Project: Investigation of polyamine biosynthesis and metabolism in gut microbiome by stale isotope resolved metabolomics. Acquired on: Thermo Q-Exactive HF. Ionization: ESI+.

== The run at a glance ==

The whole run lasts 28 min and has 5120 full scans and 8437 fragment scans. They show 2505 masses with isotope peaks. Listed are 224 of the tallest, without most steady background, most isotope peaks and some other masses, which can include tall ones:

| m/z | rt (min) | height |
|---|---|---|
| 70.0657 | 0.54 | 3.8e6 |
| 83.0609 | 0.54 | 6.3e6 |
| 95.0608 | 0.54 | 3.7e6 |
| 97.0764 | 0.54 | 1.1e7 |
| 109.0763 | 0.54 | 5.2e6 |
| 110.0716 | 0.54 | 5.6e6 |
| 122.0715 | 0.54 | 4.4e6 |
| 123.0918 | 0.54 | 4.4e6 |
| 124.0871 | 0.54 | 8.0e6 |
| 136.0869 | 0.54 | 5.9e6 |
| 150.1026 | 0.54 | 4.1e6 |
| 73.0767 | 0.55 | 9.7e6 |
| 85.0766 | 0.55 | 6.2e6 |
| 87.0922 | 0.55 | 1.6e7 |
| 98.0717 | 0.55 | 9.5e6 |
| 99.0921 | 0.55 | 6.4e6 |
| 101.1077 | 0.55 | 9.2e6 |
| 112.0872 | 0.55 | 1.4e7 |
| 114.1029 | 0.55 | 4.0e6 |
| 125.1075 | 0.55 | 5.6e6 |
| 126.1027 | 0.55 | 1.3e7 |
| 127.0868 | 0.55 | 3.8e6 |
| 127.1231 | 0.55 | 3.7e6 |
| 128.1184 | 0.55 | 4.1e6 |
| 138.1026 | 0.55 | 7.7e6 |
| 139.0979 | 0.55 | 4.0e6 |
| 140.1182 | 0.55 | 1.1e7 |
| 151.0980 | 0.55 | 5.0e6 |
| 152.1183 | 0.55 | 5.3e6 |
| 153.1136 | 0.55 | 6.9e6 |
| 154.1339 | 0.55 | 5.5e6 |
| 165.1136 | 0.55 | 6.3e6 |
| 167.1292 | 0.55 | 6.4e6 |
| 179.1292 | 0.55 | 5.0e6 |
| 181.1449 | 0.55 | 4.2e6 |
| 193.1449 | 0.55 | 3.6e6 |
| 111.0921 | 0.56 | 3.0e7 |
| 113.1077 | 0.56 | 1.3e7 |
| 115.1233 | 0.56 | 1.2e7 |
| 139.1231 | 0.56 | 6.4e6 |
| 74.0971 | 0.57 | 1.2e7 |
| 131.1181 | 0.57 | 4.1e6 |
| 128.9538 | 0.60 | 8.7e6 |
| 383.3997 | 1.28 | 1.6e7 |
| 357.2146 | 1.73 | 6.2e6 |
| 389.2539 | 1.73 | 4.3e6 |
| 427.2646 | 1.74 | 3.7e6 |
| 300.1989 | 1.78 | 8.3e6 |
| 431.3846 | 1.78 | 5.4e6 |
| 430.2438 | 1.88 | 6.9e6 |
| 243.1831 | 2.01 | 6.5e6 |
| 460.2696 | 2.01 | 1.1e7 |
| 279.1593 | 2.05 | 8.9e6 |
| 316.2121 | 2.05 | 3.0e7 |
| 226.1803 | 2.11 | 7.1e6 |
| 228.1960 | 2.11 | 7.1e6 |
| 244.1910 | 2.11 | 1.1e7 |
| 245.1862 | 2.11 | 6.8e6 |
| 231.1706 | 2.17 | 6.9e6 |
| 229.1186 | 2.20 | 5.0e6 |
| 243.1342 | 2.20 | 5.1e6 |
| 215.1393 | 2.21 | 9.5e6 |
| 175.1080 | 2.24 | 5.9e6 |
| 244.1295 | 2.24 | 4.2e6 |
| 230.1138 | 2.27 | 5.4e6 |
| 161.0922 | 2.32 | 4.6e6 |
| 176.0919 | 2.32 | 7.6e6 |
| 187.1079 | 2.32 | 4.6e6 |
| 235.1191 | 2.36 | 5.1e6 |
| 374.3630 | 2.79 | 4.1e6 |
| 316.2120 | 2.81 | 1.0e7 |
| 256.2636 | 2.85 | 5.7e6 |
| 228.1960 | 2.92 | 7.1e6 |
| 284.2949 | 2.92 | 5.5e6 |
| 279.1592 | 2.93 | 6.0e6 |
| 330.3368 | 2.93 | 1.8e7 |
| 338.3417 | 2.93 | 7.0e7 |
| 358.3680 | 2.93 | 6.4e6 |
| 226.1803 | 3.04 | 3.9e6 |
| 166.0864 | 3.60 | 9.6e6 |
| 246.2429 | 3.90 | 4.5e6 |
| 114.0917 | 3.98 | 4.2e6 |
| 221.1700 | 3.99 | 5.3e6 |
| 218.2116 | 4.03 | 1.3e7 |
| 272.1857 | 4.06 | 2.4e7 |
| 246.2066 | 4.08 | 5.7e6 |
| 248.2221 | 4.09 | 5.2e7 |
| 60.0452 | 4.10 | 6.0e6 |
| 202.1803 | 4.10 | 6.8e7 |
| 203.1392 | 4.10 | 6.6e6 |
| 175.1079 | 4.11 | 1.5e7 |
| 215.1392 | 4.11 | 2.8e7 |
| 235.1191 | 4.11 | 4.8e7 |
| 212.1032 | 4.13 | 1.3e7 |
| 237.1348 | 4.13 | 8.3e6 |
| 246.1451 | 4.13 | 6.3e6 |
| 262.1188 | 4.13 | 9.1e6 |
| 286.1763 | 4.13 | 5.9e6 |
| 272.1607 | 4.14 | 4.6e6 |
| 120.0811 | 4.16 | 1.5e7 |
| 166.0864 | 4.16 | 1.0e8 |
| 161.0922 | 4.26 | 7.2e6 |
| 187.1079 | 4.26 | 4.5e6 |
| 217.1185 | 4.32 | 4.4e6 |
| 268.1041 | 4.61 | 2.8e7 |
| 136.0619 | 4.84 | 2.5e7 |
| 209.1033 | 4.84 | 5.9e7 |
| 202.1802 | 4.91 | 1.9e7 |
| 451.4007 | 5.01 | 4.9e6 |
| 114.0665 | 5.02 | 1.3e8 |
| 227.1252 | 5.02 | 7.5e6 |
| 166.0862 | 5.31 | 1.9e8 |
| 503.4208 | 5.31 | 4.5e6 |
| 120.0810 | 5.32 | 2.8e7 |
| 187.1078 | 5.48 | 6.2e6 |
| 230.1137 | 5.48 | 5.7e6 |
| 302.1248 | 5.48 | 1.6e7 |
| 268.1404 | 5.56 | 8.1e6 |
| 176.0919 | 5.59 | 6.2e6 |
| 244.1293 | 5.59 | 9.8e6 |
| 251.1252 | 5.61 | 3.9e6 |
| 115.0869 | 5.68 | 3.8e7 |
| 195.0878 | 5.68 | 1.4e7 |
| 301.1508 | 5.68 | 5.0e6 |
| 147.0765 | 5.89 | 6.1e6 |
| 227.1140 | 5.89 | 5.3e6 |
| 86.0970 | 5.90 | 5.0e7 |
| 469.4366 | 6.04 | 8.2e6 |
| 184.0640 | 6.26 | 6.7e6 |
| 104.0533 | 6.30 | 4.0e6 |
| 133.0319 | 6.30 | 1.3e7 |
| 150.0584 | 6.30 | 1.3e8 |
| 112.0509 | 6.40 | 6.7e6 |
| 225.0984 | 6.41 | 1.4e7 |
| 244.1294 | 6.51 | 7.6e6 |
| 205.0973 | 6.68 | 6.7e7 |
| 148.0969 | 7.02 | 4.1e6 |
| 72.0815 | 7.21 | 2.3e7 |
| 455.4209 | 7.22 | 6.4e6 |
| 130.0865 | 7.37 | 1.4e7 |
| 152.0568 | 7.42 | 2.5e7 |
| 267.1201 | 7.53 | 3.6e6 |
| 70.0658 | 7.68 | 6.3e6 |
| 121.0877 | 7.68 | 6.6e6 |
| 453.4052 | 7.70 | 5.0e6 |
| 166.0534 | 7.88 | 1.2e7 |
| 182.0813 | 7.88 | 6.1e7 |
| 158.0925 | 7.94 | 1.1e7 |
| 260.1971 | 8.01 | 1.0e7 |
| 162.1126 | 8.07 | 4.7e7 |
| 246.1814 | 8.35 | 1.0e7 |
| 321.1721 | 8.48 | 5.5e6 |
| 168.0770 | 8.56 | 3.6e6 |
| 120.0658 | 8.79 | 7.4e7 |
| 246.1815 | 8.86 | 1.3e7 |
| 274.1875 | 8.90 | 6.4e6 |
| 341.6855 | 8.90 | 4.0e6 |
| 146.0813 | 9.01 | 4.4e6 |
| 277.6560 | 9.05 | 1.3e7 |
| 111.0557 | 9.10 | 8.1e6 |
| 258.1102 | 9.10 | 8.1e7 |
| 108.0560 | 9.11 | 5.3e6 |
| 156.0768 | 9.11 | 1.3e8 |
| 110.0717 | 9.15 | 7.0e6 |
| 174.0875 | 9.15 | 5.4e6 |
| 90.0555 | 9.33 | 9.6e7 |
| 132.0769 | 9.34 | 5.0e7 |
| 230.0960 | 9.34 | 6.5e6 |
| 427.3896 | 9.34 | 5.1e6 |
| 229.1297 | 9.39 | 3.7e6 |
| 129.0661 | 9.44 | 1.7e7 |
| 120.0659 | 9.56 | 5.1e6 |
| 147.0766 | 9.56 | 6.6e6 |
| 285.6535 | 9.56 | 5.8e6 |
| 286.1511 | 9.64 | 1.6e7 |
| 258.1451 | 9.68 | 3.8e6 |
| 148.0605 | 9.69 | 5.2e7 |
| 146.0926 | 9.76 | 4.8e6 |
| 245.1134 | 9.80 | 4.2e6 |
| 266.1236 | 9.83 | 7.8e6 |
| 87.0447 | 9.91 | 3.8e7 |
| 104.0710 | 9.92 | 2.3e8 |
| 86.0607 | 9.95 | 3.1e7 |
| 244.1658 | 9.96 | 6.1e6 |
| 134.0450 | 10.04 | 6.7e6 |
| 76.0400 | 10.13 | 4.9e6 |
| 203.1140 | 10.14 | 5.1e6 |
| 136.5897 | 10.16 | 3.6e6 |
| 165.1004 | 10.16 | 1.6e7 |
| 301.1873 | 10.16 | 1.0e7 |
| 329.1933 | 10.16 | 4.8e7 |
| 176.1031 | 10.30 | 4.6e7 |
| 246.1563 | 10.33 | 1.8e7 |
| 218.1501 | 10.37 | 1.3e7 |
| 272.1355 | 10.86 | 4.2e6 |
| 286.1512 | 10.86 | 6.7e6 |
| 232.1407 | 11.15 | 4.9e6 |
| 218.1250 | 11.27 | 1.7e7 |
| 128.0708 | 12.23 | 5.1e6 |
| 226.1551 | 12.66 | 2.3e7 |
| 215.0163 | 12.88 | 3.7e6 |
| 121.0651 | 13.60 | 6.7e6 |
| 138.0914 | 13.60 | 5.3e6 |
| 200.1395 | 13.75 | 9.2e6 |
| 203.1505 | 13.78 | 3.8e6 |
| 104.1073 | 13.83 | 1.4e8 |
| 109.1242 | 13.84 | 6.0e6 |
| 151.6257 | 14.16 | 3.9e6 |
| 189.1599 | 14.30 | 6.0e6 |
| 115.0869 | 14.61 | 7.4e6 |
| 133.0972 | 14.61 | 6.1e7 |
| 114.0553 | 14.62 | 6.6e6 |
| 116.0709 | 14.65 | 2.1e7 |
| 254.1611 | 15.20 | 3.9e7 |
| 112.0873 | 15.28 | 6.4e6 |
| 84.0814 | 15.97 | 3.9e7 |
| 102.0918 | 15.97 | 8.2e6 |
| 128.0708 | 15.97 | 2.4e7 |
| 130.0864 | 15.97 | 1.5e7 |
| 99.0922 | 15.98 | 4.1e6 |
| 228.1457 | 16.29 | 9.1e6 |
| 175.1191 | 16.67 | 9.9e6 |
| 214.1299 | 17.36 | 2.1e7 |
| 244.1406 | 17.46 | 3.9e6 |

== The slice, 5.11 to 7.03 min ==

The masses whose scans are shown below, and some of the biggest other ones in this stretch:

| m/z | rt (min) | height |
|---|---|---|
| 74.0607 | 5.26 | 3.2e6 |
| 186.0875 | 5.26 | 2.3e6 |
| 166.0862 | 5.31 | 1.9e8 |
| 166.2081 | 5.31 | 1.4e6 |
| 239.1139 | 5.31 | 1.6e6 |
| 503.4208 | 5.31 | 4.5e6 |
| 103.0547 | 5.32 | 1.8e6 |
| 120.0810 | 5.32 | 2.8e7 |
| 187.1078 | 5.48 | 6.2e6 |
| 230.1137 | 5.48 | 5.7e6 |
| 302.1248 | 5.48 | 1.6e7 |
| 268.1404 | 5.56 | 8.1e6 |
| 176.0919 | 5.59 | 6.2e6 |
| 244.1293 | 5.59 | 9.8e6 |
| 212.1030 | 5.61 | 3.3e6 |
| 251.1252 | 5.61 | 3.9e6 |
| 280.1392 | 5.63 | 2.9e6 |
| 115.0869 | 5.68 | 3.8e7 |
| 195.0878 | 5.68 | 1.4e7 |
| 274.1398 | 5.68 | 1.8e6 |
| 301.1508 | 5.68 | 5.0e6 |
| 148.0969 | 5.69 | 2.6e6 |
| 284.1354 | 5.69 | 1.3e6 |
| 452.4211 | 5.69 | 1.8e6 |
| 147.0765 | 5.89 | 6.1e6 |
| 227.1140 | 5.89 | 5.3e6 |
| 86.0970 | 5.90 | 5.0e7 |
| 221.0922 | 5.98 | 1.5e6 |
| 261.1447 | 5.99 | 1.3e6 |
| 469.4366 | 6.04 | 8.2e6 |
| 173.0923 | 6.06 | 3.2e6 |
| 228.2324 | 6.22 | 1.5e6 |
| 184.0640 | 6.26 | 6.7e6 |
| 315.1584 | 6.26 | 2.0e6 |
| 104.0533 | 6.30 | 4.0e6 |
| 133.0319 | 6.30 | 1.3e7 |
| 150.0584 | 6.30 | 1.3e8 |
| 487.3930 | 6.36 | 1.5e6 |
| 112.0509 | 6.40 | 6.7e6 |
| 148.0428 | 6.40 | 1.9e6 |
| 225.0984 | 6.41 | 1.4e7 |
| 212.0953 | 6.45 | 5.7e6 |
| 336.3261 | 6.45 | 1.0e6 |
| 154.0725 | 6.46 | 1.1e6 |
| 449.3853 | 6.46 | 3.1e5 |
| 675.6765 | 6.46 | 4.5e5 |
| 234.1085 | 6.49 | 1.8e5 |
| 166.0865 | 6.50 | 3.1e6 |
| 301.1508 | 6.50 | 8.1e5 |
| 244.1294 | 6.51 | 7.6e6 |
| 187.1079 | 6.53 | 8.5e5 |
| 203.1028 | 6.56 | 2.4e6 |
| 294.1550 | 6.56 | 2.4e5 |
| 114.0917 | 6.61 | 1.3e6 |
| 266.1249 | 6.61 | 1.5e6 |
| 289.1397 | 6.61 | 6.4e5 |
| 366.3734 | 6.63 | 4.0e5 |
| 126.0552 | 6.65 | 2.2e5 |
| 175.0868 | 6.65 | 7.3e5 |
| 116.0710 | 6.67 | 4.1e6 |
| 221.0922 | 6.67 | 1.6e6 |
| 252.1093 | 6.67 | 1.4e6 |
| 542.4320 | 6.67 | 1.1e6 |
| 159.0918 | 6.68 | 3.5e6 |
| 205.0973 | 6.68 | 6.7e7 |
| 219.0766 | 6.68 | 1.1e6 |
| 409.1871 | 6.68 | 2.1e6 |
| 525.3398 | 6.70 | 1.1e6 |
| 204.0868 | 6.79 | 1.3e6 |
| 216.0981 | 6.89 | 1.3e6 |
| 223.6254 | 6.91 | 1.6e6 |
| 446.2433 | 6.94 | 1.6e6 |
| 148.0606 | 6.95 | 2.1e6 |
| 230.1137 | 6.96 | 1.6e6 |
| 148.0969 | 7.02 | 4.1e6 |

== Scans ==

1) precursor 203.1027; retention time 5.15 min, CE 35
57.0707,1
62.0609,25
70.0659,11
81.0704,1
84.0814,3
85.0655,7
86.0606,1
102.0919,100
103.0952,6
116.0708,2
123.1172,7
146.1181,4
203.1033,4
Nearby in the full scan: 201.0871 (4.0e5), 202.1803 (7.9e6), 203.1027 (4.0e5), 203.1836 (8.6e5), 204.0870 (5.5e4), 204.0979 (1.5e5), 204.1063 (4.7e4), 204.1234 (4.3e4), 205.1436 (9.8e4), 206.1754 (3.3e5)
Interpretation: Likely formula C8H14N2O4 ([M+H]+, ion C8H15N2O4+). Estimated probability 0.74. The spectrum may be mixed.
Peak formulas, by exact mass:
- 62.0609 = C2H8NO+
- 70.0659 = C4H8N+
- 85.0655 = C5H9O+
- 102.0919 = C5H12NO+
- 203.1033 = precursor
Candidates for C8H14N2O4 [M+H]+, with the chance of each:
- Ser-Pro, NC(CO)C(=O)N1CCCC1C(=O)O: 41%
- none of these: 59%

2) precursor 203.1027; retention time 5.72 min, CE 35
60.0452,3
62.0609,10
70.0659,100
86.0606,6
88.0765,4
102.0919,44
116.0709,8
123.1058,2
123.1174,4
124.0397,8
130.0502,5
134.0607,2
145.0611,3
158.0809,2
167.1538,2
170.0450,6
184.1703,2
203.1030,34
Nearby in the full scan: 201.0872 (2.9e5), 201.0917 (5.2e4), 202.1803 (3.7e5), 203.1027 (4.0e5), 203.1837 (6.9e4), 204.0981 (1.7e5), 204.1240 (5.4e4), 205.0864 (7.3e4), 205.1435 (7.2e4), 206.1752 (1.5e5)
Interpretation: Likely formula C8H14N2O4 ([M+H]+, ion C8H15N2O4+). Estimated probability 0.72.
Peak formulas, by exact mass:
- 62.0609 = C2H8NO+
- 70.0659 = C4H8N+
- 86.0606 = C4H8NO+
- 102.0919 = C5H12NO+
- 116.0709 = C5H10NO2+ loss of C3H5NO2
- 124.0397 = C6H6NO2+
- 130.0502 = C5H8NO3+ loss of C3H7NO
- 203.1030 = precursor
Candidates for C8H14N2O4 [M+H]+, with the chance of each:
- Ser-Pro, NC(CO)C(=O)N1CCCC1C(=O)O: 41%
- none of these: 59%

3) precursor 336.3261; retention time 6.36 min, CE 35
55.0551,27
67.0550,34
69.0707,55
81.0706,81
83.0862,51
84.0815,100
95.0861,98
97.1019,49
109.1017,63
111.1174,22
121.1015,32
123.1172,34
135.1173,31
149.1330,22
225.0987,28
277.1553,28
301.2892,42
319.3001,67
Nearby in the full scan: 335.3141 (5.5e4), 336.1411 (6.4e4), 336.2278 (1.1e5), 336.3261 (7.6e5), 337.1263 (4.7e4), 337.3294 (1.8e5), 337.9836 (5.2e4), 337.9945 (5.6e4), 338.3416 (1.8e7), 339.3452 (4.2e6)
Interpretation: A weak lead: FA 22:2 amide, C22H41NO, [M+H]+. Estimated probability 0.89.
Peak formulas, by exact mass:
- 55.0551 = C4H7+
- 67.0550 = C5H7+
- 69.0707 = C5H9+
- 81.0706 = C6H9+
- 83.0862 = C6H11+
- 84.0815 = C5H10N+
- 95.0861 = C7H11+
- 97.1019 = C7H13+
- 109.1017 = C8H13+
- 111.1174 = C8H15+
- 121.1015 = C9H13+
- 123.1172 = C9H15+
- 135.1173 = C10H15+
- 149.1330 = C11H17+
- 301.2892 = C22H37+ loss of H2O + NH3
- 319.3001 = C22H39O+ loss of NH3

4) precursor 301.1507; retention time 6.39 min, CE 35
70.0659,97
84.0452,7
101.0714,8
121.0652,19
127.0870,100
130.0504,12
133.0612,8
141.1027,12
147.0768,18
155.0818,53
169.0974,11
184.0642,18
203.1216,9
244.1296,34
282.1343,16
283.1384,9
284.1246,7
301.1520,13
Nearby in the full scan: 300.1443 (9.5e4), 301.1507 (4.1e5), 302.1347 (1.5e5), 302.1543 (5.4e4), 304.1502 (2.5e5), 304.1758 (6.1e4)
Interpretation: Likely formula C12H20N4O5 ([M+H]+, ion C12H21N4O5+). Estimated probability 0.98. Likely class: Polypeptides.
Peak formulas, by exact mass:
- 70.0659 = C4H8N+
- 84.0452 = C4H6NO+
- 101.0714 = C4H9N2O+
- 121.0652 = C8H9O+
- 127.0870 = C6H11N2O+
- 130.0504 = C5H8NO3+
- 133.0612 = C4H9N2O3+
- 141.1027 = C7H13N2O+
- 147.0768 = C5H11N2O3+
- 155.0818 = C7H11N2O2+
- 169.0974 = C8H13N2O2+
- 184.0642 = C11H8N2O+•
- 244.1296 = C10H18N3O4+ loss of C2H3NO
- 282.1343 = C12H18N4O4+•
- 284.1246 = C12H18N3O5+ loss of NH3
- 301.1520 = precursor

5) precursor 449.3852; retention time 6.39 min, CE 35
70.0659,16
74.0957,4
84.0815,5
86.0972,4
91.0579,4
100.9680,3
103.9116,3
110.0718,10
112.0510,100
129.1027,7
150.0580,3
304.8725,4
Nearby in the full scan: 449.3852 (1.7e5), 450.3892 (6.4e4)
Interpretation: Fragments with one fitting formula: 129.1027 C6H13N2O+, 112.0510 C4H6N3O+, 110.0718 C5H8N3+, 84.0815 C5H10N+, 70.0659 C4H8N+. Formula candidates: C26H49N4O2+ 0.40. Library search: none.

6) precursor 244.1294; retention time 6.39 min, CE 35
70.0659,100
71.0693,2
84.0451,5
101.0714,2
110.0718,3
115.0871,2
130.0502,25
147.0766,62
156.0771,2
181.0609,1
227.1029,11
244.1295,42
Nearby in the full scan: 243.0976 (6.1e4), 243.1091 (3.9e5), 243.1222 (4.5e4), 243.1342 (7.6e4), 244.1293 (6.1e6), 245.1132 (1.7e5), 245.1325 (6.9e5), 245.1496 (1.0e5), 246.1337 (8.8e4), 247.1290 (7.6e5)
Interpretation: Composition C10H18N3O4+; not identified further. Estimated probability 1.00. Likely class: Carboxylic acids and derivatives.
Peak formulas, by exact mass:
- 70.0659 = C4H8N+
- 84.0451 = C4H6NO+
- 130.0502 = C5H8NO3+
- 147.0766 = C5H11N2O3+ loss of C5H7NO
- 227.1029 = C10H15N2O4+ loss of NH3
- 244.1295 = precursor

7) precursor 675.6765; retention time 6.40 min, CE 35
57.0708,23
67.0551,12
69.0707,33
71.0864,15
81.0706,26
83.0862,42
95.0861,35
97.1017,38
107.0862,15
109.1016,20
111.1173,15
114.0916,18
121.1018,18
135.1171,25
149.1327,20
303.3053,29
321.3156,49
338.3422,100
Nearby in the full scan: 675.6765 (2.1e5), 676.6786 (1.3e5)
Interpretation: Composition C44H87N2O2+; not identified further. Estimated probability 0.99. Likely class: Fatty Acyls.
Peak formulas, by exact mass:
- 57.0708 = C4H9+
- 67.0551 = C5H7+
- 69.0707 = C5H9+
- 71.0864 = C5H11+
- 81.0706 = C6H9+
- 83.0862 = C6H11+
- 95.0861 = C7H11+
- 97.1017 = C7H13+
- 107.0862 = C8H11+
- 109.1016 = C8H13+
- 111.1173 = C8H15+
- 114.0916 = C6H12NO+
- 121.1018 = C9H13+
- 135.1171 = C10H15+
- 149.1327 = C11H17+
- 303.3053 = C22H39+
- 321.3156 = C22H41O+
- 338.3422 = C22H44NO+

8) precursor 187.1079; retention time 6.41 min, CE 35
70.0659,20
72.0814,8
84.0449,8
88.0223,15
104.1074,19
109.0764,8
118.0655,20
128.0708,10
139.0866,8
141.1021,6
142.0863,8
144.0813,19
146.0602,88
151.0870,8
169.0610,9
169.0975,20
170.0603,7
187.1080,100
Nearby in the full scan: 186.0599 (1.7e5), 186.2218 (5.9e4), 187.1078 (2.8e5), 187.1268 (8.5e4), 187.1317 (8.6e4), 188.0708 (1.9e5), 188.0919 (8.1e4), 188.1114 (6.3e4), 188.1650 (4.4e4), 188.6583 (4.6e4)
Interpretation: Best ion formula, uncertain: C8H15N2O3+. Possibly formed in the source.

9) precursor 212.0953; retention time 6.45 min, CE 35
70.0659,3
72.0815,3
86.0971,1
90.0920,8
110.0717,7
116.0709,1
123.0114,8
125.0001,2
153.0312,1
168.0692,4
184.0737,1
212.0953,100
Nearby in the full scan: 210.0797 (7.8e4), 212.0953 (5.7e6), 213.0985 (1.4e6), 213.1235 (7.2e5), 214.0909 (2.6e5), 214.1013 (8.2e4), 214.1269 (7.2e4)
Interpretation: Fragments with one fitting formula: 110.0717 C5H8N3+, 90.0920 C4H12NO+, 86.0971 C5H12N+, 72.0815 C4H10N+, 70.0659 C4H8N+. Formula: undetermined. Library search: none.

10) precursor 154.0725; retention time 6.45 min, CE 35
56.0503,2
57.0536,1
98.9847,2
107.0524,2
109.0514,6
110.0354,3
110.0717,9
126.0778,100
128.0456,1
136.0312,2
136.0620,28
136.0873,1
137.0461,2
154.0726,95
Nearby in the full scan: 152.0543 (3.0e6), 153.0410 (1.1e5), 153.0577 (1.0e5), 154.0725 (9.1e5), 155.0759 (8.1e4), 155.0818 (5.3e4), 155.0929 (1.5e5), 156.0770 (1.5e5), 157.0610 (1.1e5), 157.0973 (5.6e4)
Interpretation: Level 3: C5H7N5O | [M+H]+ | Nc1ncnc(N)c1NC=O or isomer. (Organoheterocyclic compounds / Diazines).
Peak formulas, by exact mass:
- 109.0514 = C4H5N4+ loss of CH3NO
- 110.0354 = C4H4N3O+ loss of CH4N2
- 136.0620 = C5H6N5+ loss of H2O
- 137.0461 = C5H5N4O+ loss of NH3
- 154.0726 = precursor

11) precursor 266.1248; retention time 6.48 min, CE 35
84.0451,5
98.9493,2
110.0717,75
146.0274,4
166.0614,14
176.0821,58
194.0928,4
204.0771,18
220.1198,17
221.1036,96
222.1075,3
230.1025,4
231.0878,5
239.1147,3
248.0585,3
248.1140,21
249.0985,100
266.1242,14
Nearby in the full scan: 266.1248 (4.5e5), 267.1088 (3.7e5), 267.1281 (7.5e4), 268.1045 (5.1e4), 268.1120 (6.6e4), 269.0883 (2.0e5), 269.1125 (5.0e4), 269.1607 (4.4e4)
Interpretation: Likely formula C11H15N5O3 ([M+H]+, ion C11H16N5O3+). Estimated probability 0.93. Likely class: Carboxylic acids and derivatives.
Peak formulas, by exact mass:
- 84.0451 = C4H6NO+
- 110.0717 = C5H8N3+
- 166.0614 = C7H8N3O2+
- 176.0821 = C9H10N3O+ loss of C2H6N2O2
- 194.0928 = C9H12N3O2+ loss of C2H4N2O
- 204.0771 = C10H10N3O2+ loss of CH6N2O
- 220.1198 = C10H14N5O+ loss of CH2O2
- 221.1036 = C10H13N4O2+ loss of CH3NO
- 231.0878 = C11H11N4O2+ loss of H2O + NH3
- 249.0985 = C11H13N4O3+ loss of NH3
- 266.1242 = precursor
Candidates, with the chance of each:
- NC(=O)CCC1NC(=O)C(Cc2cnc[nH]2)NC1=O as [M+H]+ (in silico): 19%
- glutaminylhistidine, NC(=O)CCC(N)C(=O)NC(Cc1cnc[nH]1)C(=O)O as [M+H-H2O]+: 4%
- none of these: 77%

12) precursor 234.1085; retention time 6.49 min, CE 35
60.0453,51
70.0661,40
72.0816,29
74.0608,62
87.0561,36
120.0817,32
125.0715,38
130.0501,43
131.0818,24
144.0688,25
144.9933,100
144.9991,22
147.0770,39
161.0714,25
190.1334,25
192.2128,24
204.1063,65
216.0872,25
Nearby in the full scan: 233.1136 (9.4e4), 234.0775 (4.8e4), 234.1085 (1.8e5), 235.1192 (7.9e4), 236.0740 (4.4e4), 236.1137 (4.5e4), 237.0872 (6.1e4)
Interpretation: Fragments with one fitting formula: 147.0770 C5H11N2O3+, 131.0818 C5H11N2O2+, 130.0501 C5H8NO3+, 125.0715 C6H9N2O+, 120.0817 C8H10N+, 87.0561 C3H7N2O+, 74.0608 C3H8NO+, 72.0816 C4H10N+. Formula: undetermined. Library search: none.

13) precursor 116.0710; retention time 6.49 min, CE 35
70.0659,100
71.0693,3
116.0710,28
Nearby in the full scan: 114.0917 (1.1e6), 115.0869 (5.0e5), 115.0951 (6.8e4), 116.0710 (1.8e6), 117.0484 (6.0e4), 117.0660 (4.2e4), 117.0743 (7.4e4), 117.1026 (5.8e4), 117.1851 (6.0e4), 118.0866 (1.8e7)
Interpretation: Composition C5H10NO2+; not identified further. Estimated probability 1.00. Likely class: Carboxylic acids and derivatives. Possibly formed in the source.
Peak formulas, by exact mass:
- 70.0659 = C4H8N+ loss of CH2O2
- 116.0710 = precursor

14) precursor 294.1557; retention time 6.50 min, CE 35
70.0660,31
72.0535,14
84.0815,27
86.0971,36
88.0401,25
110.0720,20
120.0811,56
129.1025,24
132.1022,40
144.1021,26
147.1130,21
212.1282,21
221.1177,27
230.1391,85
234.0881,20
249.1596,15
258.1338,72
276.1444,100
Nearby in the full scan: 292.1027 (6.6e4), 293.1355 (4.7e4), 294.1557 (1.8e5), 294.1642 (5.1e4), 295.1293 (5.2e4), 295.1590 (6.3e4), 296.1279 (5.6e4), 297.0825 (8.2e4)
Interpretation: Precursor loses C6H10O5 to 132.1022. Fragments with one fitting formula: 147.1130 C6H15N2O2+, 144.1021 C7H14NO2+, 132.1022 C6H14NO2+, 129.1025 C6H13N2O+, 110.0720 C5H8N3+, 88.0401 C3H6NO2+, 86.0971 C5H12N+, 84.0815 C5H10N+, 70.0660 C4H8N+. Formula: undetermined. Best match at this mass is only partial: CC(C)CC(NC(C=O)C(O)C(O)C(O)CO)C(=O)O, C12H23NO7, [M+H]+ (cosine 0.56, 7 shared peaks).

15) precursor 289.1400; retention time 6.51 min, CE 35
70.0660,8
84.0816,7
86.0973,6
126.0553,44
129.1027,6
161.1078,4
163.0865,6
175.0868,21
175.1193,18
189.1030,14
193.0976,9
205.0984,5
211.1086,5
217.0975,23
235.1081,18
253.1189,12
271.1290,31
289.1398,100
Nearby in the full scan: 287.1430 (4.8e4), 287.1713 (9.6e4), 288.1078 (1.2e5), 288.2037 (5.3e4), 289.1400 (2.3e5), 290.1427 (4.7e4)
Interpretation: Likely formula C12H20N2O6 ([M+H]+, ion C12H21N2O6+). Estimated probability 0.94. Likely class: Diazines.
Peak formulas, by exact mass:
- 70.0660 = C4H8N+
- 84.0816 = C5H10N+
- 86.0973 = C5H12N+
- 126.0553 = C6H8NO2+
- 129.1027 = C6H13N2O+
- 161.1078 = C10H13N2+
- 163.0865 = C9H11N2O+
- 175.0868 = C10H11N2O+
- 189.1030 = C11H13N2O+
- 193.0976 = C10H13N2O2+
- 205.0984 = C11H13N2O2+
- 211.1086 = C10H15N2O3+ loss of C2H6O3
- 217.0975 = C12H13N2O2+
- 235.1081 = C12H15N2O3+ loss of 3 H2O
- 253.1189 = C12H17N2O4+ loss of 2 H2O
- 271.1290 = C12H19N2O5+ loss of H2O
- 289.1398 = precursor
Candidates for C12H20N2O6 [M+H]+, with the chance of each:
- 4-[6-(2,3,4-trihydroxybutyl)pyrazin-2-yl]butane-1,2,3-triol, OCC(O)C(O)Cc1cncc(CC(O)C(O)CO)n1: 9%
- 4-[5-(2,3,4-trihydroxybutyl)pyrazin-2-yl]butane-1,2,3-triol, OCC(O)C(O)Cc1cnc(CC(O)C(O)CO)cn1 (in silico): 8%
- 1-[5-(3,4-dihydroxybutyl)pyrazin-2-yl]butane-1,2,3,4-tetrol, OCC(O)CCc1cnc(C(O)C(O)C(O)CO)cn1: 4%
- none of these: 79%

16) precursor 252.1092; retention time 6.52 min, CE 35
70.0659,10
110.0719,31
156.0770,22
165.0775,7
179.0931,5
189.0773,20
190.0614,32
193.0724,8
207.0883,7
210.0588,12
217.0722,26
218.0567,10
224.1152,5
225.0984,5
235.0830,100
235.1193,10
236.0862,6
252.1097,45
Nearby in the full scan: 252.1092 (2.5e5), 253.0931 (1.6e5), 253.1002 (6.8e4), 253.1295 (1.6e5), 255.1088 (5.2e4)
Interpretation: Likely formula C10H13N5O3 ([M+H]+, ion C10H14N5O3+). Estimated probability 0.82. Likely class: Carboxylic acids and derivatives.
Peak formulas, by exact mass:
- 70.0659 = C4H8N+
- 110.0719 = C5H8N3+
- 156.0770 = C6H10N3O2+ loss of C4H4N2O
- 165.0775 = C7H9N4O+ loss of C3H5NO2
- 179.0931 = C8H11N4O+ loss of C2H3NO2
- 189.0773 = C9H9N4O+ loss of CH5NO2
- 190.0614 = C9H8N3O2+ loss of CH6N2O
- 193.0724 = C8H9N4O2+ loss of C2H5NO
- 207.0883 = C9H11N4O2+ loss of CH3NO
- 217.0722 = C10H9N4O2+ loss of H2O + NH3
- 224.1152 = C9H14N5O2+ loss of CO
- 225.0984 = C9H13N4O3+ loss of HCN
- 235.0830 = C10H11N4O3+ loss of NH3
- 252.1097 = precursor
Candidates, with the chance of each:
- NC(=O)CC1NC(=O)C(Cc2cnc[nH]2)NC1=O as [M+H]+ (in silico): 20%
- Asparaginyl-Histidine, NC(=O)CC(N)C(=O)NC(Cc1c[nH]cn1)C(=O)O as [M+H-H2O]+: 4%
- none of these: 76%

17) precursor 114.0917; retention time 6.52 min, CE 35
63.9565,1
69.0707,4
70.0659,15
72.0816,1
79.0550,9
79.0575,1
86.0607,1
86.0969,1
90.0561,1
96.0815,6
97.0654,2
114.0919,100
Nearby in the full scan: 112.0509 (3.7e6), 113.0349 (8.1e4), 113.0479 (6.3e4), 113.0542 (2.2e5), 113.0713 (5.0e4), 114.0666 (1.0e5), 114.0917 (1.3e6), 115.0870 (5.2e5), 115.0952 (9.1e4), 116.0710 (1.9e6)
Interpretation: Composition C6H12NO+; not identified further. Estimated probability 0.99.
Peak formulas, by exact mass:
- 69.0707 = C5H9+ loss of CH3NO
- 70.0659 = C4H8N+ loss of C2H4O
- 72.0816 = C4H10N+ loss of C2H2O
- 79.0550 = C6H7+ loss of H2O + NH3
- 86.0607 = C4H8NO+ loss of C2H4
- 86.0969 = C5H12N+ loss of CO
- 96.0815 = C6H10N+ loss of H2O
- 97.0654 = C6H9O+ loss of NH3
- 114.0919 = precursor

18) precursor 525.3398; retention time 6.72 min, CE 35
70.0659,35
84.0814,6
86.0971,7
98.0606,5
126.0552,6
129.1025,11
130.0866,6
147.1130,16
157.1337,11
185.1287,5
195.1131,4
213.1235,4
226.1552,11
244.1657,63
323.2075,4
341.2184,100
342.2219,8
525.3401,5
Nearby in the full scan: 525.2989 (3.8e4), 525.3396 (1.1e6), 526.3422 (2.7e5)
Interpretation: Likely formula C25H44N6O6 ([M+H]+, ion C25H45N6O6+). Estimated probability 0.98. Likely class: Polypeptides.
Peak formulas, by exact mass:
- 70.0659 = C4H8N+
- 84.0814 = C5H10N+
- 86.0971 = C5H12N+
- 98.0606 = C5H8NO+
- 126.0552 = C6H8NO2+
- 129.1025 = C6H13N2O+
- 130.0866 = C6H12NO2+
- 147.1130 = C6H15N2O2+
- 157.1337 = C8H17N2O+
- 185.1287 = C9H17N2O2+
- 195.1131 = C10H15N2O2+
- 226.1552 = C11H20N3O2+
- 244.1657 = C11H22N3O3+
- 525.3401 = precursor
Candidates for C25H44N6O6 [M+H]+, with the chance of each:
- CCC(C)C(NC(=O)C(C)N)C(=O)N1CCCC1C(=O)N1CCCC1C(=O)NC(CCCCN)C(=O)O (in silico): 15%
- CC(C)CC(NC(=O)C(C)N)C(=O)N1CCCC1C(=O)N1CCCC1C(=O)NC(CCCCN)C(=O)O (in silico): 9%
- none of these: 76%

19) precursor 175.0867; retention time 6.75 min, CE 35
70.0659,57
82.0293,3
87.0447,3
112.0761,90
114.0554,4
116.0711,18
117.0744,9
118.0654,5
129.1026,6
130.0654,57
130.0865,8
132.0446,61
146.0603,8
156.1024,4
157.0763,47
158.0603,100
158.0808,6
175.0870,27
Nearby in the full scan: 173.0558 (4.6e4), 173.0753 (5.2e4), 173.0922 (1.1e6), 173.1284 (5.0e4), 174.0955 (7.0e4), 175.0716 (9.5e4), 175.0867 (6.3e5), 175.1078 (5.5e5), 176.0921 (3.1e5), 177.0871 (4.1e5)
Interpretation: This mass peaks at the same time as that of scan 15, whose fragments include this mass, so it may be a piece broken off in the ion source. Without that clue: Precursor loses NH3 to 158.0603, H2O to 157.0763, CH3NO to 130.0654. Fragments with one fitting formula: 158.0603 C10H8NO+, 157.0763 C10H9N2+, 130.0654 C9H8N+, 118.0654 C8H8N+, 70.0659 C4H8N+. Formula: undetermined. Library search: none. The spectrum may be mixed.

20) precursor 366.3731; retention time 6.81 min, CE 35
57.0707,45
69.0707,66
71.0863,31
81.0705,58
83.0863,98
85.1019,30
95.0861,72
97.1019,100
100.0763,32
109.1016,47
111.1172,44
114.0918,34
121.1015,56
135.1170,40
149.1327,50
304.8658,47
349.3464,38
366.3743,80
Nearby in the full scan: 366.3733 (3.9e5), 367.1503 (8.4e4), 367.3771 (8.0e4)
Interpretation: Likely formula C24H47NO ([M+H]+, ion C24H48NO+). Estimated probability 0.89. Likely class: Fatty Acyls.
Peak formulas, by exact mass:
- 57.0707 = C4H9+
- 69.0707 = C5H9+
- 71.0863 = C5H11+
- 81.0705 = C6H9+
- 83.0863 = C6H11+
- 85.1019 = C6H13+
- 95.0861 = C7H11+
- 97.1019 = C7H13+
- 100.0763 = C5H10NO+
- 109.1016 = C8H13+
- 111.1172 = C8H15+
- 114.0918 = C6H12NO+
- 121.1015 = C9H13+
- 135.1170 = C10H15+
- 149.1327 = C11H17+
- 366.3743 = precursor

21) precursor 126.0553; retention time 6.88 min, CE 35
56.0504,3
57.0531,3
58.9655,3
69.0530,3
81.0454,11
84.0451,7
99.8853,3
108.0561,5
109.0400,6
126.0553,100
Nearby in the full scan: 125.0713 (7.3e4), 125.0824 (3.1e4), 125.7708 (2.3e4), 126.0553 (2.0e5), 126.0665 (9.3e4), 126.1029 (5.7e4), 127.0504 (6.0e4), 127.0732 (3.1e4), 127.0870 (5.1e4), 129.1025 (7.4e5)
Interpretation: Best ion formula, uncertain: C6H8NO2+. This scan alone may not settle the call.

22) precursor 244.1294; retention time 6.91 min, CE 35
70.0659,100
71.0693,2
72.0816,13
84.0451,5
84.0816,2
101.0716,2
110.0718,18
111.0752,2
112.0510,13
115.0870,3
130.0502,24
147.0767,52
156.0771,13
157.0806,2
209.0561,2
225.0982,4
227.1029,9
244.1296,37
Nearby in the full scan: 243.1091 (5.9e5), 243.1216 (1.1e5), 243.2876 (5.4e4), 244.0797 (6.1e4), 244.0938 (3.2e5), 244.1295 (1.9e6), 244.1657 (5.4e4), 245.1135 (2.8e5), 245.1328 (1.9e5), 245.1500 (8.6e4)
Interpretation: Composition C10H18N3O4+; not identified further. Estimated probability 1.00. Likely class: Carboxylic acids and derivatives.
Peak formulas, by exact mass:
- 70.0659 = C4H8N+
- 72.0816 = C4H10N+
- 84.0451 = C4H6NO+
- 110.0718 = C5H8N3+
- 112.0510 = C4H6N3O+
- 130.0502 = C5H8NO3+
- 147.0767 = C5H11N2O3+ loss of C5H7NO
- 156.0771 = C6H10N3O2+ loss of C4H8O2
- 227.1029 = C10H15N2O4+ loss of NH3
- 244.1296 = precursor

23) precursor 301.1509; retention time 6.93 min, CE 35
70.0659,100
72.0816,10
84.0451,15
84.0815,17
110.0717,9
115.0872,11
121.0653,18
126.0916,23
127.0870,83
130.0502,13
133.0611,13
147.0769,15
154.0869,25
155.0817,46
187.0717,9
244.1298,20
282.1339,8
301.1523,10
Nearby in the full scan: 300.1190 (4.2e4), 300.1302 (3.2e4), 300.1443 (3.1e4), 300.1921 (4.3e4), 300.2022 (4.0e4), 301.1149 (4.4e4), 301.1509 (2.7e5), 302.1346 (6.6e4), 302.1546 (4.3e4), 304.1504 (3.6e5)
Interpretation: Likely formula C12H20N4O5 ([M+H]+, ion C12H21N4O5+). Estimated probability 0.96. Likely class: Polypeptides.
Peak formulas, by exact mass:
- 70.0659 = C4H8N+
- 72.0816 = C4H10N+
- 84.0451 = C4H6NO+
- 84.0815 = C5H10N+
- 110.0717 = C5H8N3+
- 115.0872 = C5H11N2O+
- 121.0653 = C8H9O+
- 126.0916 = C7H12NO+
- 127.0870 = C6H11N2O+
- 130.0502 = C5H8NO3+
- 133.0611 = C4H9N2O3+
- 147.0769 = C5H11N2O3+
- 154.0869 = C8H12NO2+
- 155.0817 = C7H11N2O2+
- 187.0717 = C7H11N2O4+
- 244.1298 = C10H18N3O4+ loss of C2H3NO
- 301.1523 = precursor

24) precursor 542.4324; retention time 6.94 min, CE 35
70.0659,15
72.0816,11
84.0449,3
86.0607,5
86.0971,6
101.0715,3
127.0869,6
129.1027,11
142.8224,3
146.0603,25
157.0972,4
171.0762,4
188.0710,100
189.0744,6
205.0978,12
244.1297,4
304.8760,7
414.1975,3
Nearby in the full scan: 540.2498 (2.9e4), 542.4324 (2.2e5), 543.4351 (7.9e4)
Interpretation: Likely formula C33H52N2O3 ([M+NH4]+, ion C33H56N3O3+). Estimated probability 0.79. Likely class: Carboxylic acids and derivatives.
Peak formulas, by exact mass:
- 70.0659 = C4H8N+
- 72.0816 = C4H10N+
- 86.0607 = C4H8NO+
- 86.0971 = C5H12N+
- 127.0869 = C6H11N2O+
- 129.1027 = C6H13N2O+
- 146.0603 = C9H8NO+
- 171.0762 = C7H11N2O3+
- 188.0710 = C11H10NO2+
- 205.0978 = C11H13N2O2+

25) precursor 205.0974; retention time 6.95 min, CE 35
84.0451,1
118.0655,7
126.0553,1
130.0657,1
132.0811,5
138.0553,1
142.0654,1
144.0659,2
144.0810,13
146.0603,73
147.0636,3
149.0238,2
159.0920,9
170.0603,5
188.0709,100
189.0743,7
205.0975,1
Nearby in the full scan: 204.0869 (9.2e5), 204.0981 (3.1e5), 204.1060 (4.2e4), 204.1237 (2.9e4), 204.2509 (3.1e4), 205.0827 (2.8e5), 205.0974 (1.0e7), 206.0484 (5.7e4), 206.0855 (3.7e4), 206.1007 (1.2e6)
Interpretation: C11H12N2O2, seen as [M+H]+. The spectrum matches Tryptophan, NC(Cc1c[nH]c2ccccc12)C(=O)O (MSI level 2). Could also be O=C(O)CNCc1c[nH]c2ccccc12. Class: Indoles and derivatives.
Peak formulas, by exact mass:
- 118.0655 = C8H8N+ loss of C3H5NO2
- 130.0657 = C9H8N+ loss of C2H5NO2
- 132.0811 = C9H10N+ loss of C2H3NO2
- 142.0654 = C10H8N+ loss of CH5NO2
- 144.0810 = C10H10N+ loss of CH3NO2
- 146.0603 = C9H8NO+ loss of C2H5NO
- 159.0920 = C10H11N2+ loss of CH2O2
- 170.0603 = C11H8NO+ loss of H2O + NH3
- 188.0709 = C11H10NO2+ loss of NH3
- 205.0975 = precursor

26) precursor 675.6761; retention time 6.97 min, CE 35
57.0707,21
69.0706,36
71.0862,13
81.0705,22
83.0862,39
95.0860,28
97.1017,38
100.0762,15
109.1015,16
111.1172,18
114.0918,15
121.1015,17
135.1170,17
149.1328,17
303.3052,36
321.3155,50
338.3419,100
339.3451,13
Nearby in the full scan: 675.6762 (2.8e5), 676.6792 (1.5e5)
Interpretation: Composition C44H87N2O2+; not identified further. Estimated probability 0.99. Likely class: Fatty Acyls.
Peak formulas, by exact mass:
- 57.0707 = C4H9+
- 69.0706 = C5H9+
- 71.0862 = C5H11+
- 81.0705 = C6H9+
- 83.0862 = C6H11+
- 95.0860 = C7H11+
- 97.1017 = C7H13+
- 100.0762 = C5H10NO+
- 109.1015 = C8H13+
- 111.1172 = C8H15+
- 114.0918 = C6H12NO+
- 121.1015 = C9H13+
- 135.1170 = C10H15+
- 149.1328 = C11H17+
- 303.3052 = C22H39+
- 321.3155 = C22H41O+

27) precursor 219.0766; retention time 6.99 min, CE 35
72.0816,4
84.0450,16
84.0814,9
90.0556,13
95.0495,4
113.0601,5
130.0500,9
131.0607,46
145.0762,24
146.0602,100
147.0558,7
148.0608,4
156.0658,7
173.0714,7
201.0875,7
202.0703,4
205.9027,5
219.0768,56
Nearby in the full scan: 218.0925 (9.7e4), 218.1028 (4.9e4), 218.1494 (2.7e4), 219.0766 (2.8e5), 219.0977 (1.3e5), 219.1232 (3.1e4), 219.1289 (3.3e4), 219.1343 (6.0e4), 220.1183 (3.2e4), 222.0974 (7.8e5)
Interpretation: Likely formula C11H10N2O3 ([M+H]+, ion C11H11N2O3+). Estimated probability 0.76.
Peak formulas, by exact mass:
- 84.0450 = C4H6NO+
- 130.0500 = C5H8NO3+ loss of C6H3N
- 131.0607 = C8H7N2+ loss of C3H4O3
- 145.0762 = C9H9N2+ loss of C2H2O3
- 146.0602 = C9H8NO+ loss of C2H3NO2
- 147.0558 = C8H7N2O+ loss of C3H4O2
- 173.0714 = C10H9N2O+ loss of CH2O2
- 219.0768 = precursor
Candidates for C11H10N2O3 [M+H]+, with the chance of each:
- 2-amino-3-(2-oxoindol-3-yl)propanoic acid, NC(CC1=c2ccccc2=NC1=O)C(=O)O: 7%
- 3-(5-hydroxy-1H-indol-3-yl)-2-iminopropanoic acid, N=C(Cc1c[nH]c2ccc(O)cc12)C(=O)O: 4%
- none of these: 89%

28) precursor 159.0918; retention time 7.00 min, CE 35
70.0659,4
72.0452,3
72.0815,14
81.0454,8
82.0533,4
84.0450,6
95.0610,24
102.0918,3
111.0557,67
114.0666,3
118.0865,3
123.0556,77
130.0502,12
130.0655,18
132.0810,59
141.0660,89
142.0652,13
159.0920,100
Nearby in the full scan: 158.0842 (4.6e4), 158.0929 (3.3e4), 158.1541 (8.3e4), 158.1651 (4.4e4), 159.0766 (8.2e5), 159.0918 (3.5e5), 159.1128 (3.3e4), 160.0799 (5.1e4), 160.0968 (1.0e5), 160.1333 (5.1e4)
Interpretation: Precursor loses HCN to 132.0810. Fragments with one fitting formula: 142.0652 C10H8N+, 132.0810 C9H10N+, 130.0655 C9H8N+, 95.0610 C5H7N2+, 81.0454 C4H5N2+. Formula: undetermined. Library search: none. The spectrum may be mixed.

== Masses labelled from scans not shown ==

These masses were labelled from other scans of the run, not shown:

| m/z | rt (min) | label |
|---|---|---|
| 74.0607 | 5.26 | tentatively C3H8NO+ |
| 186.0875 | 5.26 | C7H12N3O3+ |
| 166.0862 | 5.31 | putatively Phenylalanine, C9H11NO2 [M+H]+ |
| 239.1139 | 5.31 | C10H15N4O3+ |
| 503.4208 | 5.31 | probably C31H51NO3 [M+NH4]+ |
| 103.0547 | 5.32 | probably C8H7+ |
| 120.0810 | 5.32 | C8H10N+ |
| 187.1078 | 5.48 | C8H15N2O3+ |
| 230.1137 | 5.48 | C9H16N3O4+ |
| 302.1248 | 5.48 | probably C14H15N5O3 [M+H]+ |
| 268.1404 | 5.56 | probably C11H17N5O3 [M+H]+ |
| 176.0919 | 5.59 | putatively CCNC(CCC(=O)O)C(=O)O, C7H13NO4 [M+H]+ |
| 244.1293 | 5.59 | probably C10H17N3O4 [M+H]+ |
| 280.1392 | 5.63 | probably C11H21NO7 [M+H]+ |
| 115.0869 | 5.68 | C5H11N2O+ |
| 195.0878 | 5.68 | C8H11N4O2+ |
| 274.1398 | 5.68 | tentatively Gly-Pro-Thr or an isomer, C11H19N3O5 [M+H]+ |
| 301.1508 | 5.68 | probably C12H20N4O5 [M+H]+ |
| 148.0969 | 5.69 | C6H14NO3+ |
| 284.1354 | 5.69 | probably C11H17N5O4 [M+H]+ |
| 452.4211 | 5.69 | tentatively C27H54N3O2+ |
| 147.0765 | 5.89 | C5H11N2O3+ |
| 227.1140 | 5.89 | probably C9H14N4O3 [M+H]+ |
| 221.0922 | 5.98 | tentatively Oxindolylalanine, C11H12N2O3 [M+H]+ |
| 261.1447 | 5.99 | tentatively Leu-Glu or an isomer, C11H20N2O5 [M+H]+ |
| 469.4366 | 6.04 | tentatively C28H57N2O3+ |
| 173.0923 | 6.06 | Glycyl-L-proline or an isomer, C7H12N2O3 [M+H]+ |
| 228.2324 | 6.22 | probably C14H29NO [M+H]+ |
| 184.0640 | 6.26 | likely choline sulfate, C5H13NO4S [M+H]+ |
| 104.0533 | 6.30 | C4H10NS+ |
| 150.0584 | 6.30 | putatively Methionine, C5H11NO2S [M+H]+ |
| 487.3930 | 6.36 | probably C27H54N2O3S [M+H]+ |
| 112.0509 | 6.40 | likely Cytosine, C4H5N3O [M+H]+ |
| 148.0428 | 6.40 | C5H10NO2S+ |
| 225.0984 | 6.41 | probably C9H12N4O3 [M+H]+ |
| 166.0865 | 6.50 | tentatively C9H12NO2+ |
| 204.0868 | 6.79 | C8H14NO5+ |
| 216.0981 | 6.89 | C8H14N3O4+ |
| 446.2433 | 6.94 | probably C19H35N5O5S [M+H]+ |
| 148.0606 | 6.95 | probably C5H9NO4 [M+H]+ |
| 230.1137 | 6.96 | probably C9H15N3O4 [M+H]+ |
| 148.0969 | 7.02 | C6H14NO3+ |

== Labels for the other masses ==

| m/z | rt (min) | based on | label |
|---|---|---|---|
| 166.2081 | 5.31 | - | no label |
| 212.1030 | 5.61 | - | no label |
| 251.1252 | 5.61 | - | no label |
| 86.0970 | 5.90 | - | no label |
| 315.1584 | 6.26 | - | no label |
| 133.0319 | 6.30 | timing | probably [M+H-NH3]+ of the molecule that gives 150.0584 (putatively Methionine) |
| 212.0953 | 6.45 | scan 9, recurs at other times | no label (perhaps background, or a peak's tail) |
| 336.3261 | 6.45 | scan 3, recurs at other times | tentatively FA 22:2 amide, C22H41NO [M+H]+, usually a lab contaminant (perhaps background, or a peak's tail) |
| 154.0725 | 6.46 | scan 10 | tentatively Nc1ncnc(N)c1NC=O or an isomer, C5H7N5O [M+H]+ |
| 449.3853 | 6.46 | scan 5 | no label |
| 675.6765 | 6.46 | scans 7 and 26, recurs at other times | C44H87N2O2+ (perhaps background, or a peak's tail) |
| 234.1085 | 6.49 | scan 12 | no label |
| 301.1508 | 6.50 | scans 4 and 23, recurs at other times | probably C12H20N4O5 [M+H]+ (perhaps background, or a peak's tail) |
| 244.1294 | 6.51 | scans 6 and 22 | C10H18N3O4+ |
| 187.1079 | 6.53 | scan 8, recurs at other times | tentatively C8H15N2O3+ (perhaps background, or a peak's tail) |
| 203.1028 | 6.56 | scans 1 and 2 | probably C8H14N2O4 [M+H]+ (the spectrum may be mixed) |
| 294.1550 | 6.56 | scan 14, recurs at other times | no label (perhaps background, or a peak's tail) |
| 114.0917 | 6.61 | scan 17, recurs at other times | C6H12NO+ (perhaps background, or a peak's tail) |
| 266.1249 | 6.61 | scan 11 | probably C11H15N5O3 [M+H]+ |
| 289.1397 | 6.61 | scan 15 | probably C12H20N2O6 [M+H]+ |
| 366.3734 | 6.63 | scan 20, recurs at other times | probably C24H47NO [M+H]+ (perhaps background, or a peak's tail) |
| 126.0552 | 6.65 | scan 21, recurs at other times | tentatively C6H8NO2+ (perhaps background, or a peak's tail) |
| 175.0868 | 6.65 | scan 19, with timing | probably an in-source fragment of the molecule that gives 289.1397 (C12H20N2O6) |
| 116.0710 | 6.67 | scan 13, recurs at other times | C5H10NO2+ (perhaps background, or a peak's tail) |
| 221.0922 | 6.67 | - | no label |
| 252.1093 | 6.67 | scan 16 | probably C10H13N5O3 [M+H]+ |
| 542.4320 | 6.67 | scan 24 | probably C33H52N2O3 [M+NH4]+ |
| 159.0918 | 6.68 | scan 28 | no label |
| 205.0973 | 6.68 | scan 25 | putatively Tryptophan or an isomer, C11H12N2O2 [M+H]+ |
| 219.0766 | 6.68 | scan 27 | probably C11H10N2O3 [M+H]+ |
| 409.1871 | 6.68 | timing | probably [2M+H]+ of the molecule that gives 205.0973 (putatively Tryptophan or an isomer) |
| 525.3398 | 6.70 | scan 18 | probably C25H44N6O6 [M+H]+ |
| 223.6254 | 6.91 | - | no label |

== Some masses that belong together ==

- At 6.30 min, 2 masses probably come from one molecule, putatively Methionine (C5H11NO2S): 150.0584 [M+H]+ and 133.0319 [M+H-NH3]+.
- At 6.61 min, 2 masses probably come from one molecule, C12H20N2O6: 289.1397 [M+H]+ and 175.0868 fragment.
- At 6.68 min, 2 masses probably come from one molecule, putatively Tryptophan or an isomer (C11H12N2O2): 205.0973 [M+H]+ and 409.1871 [2M+H]+.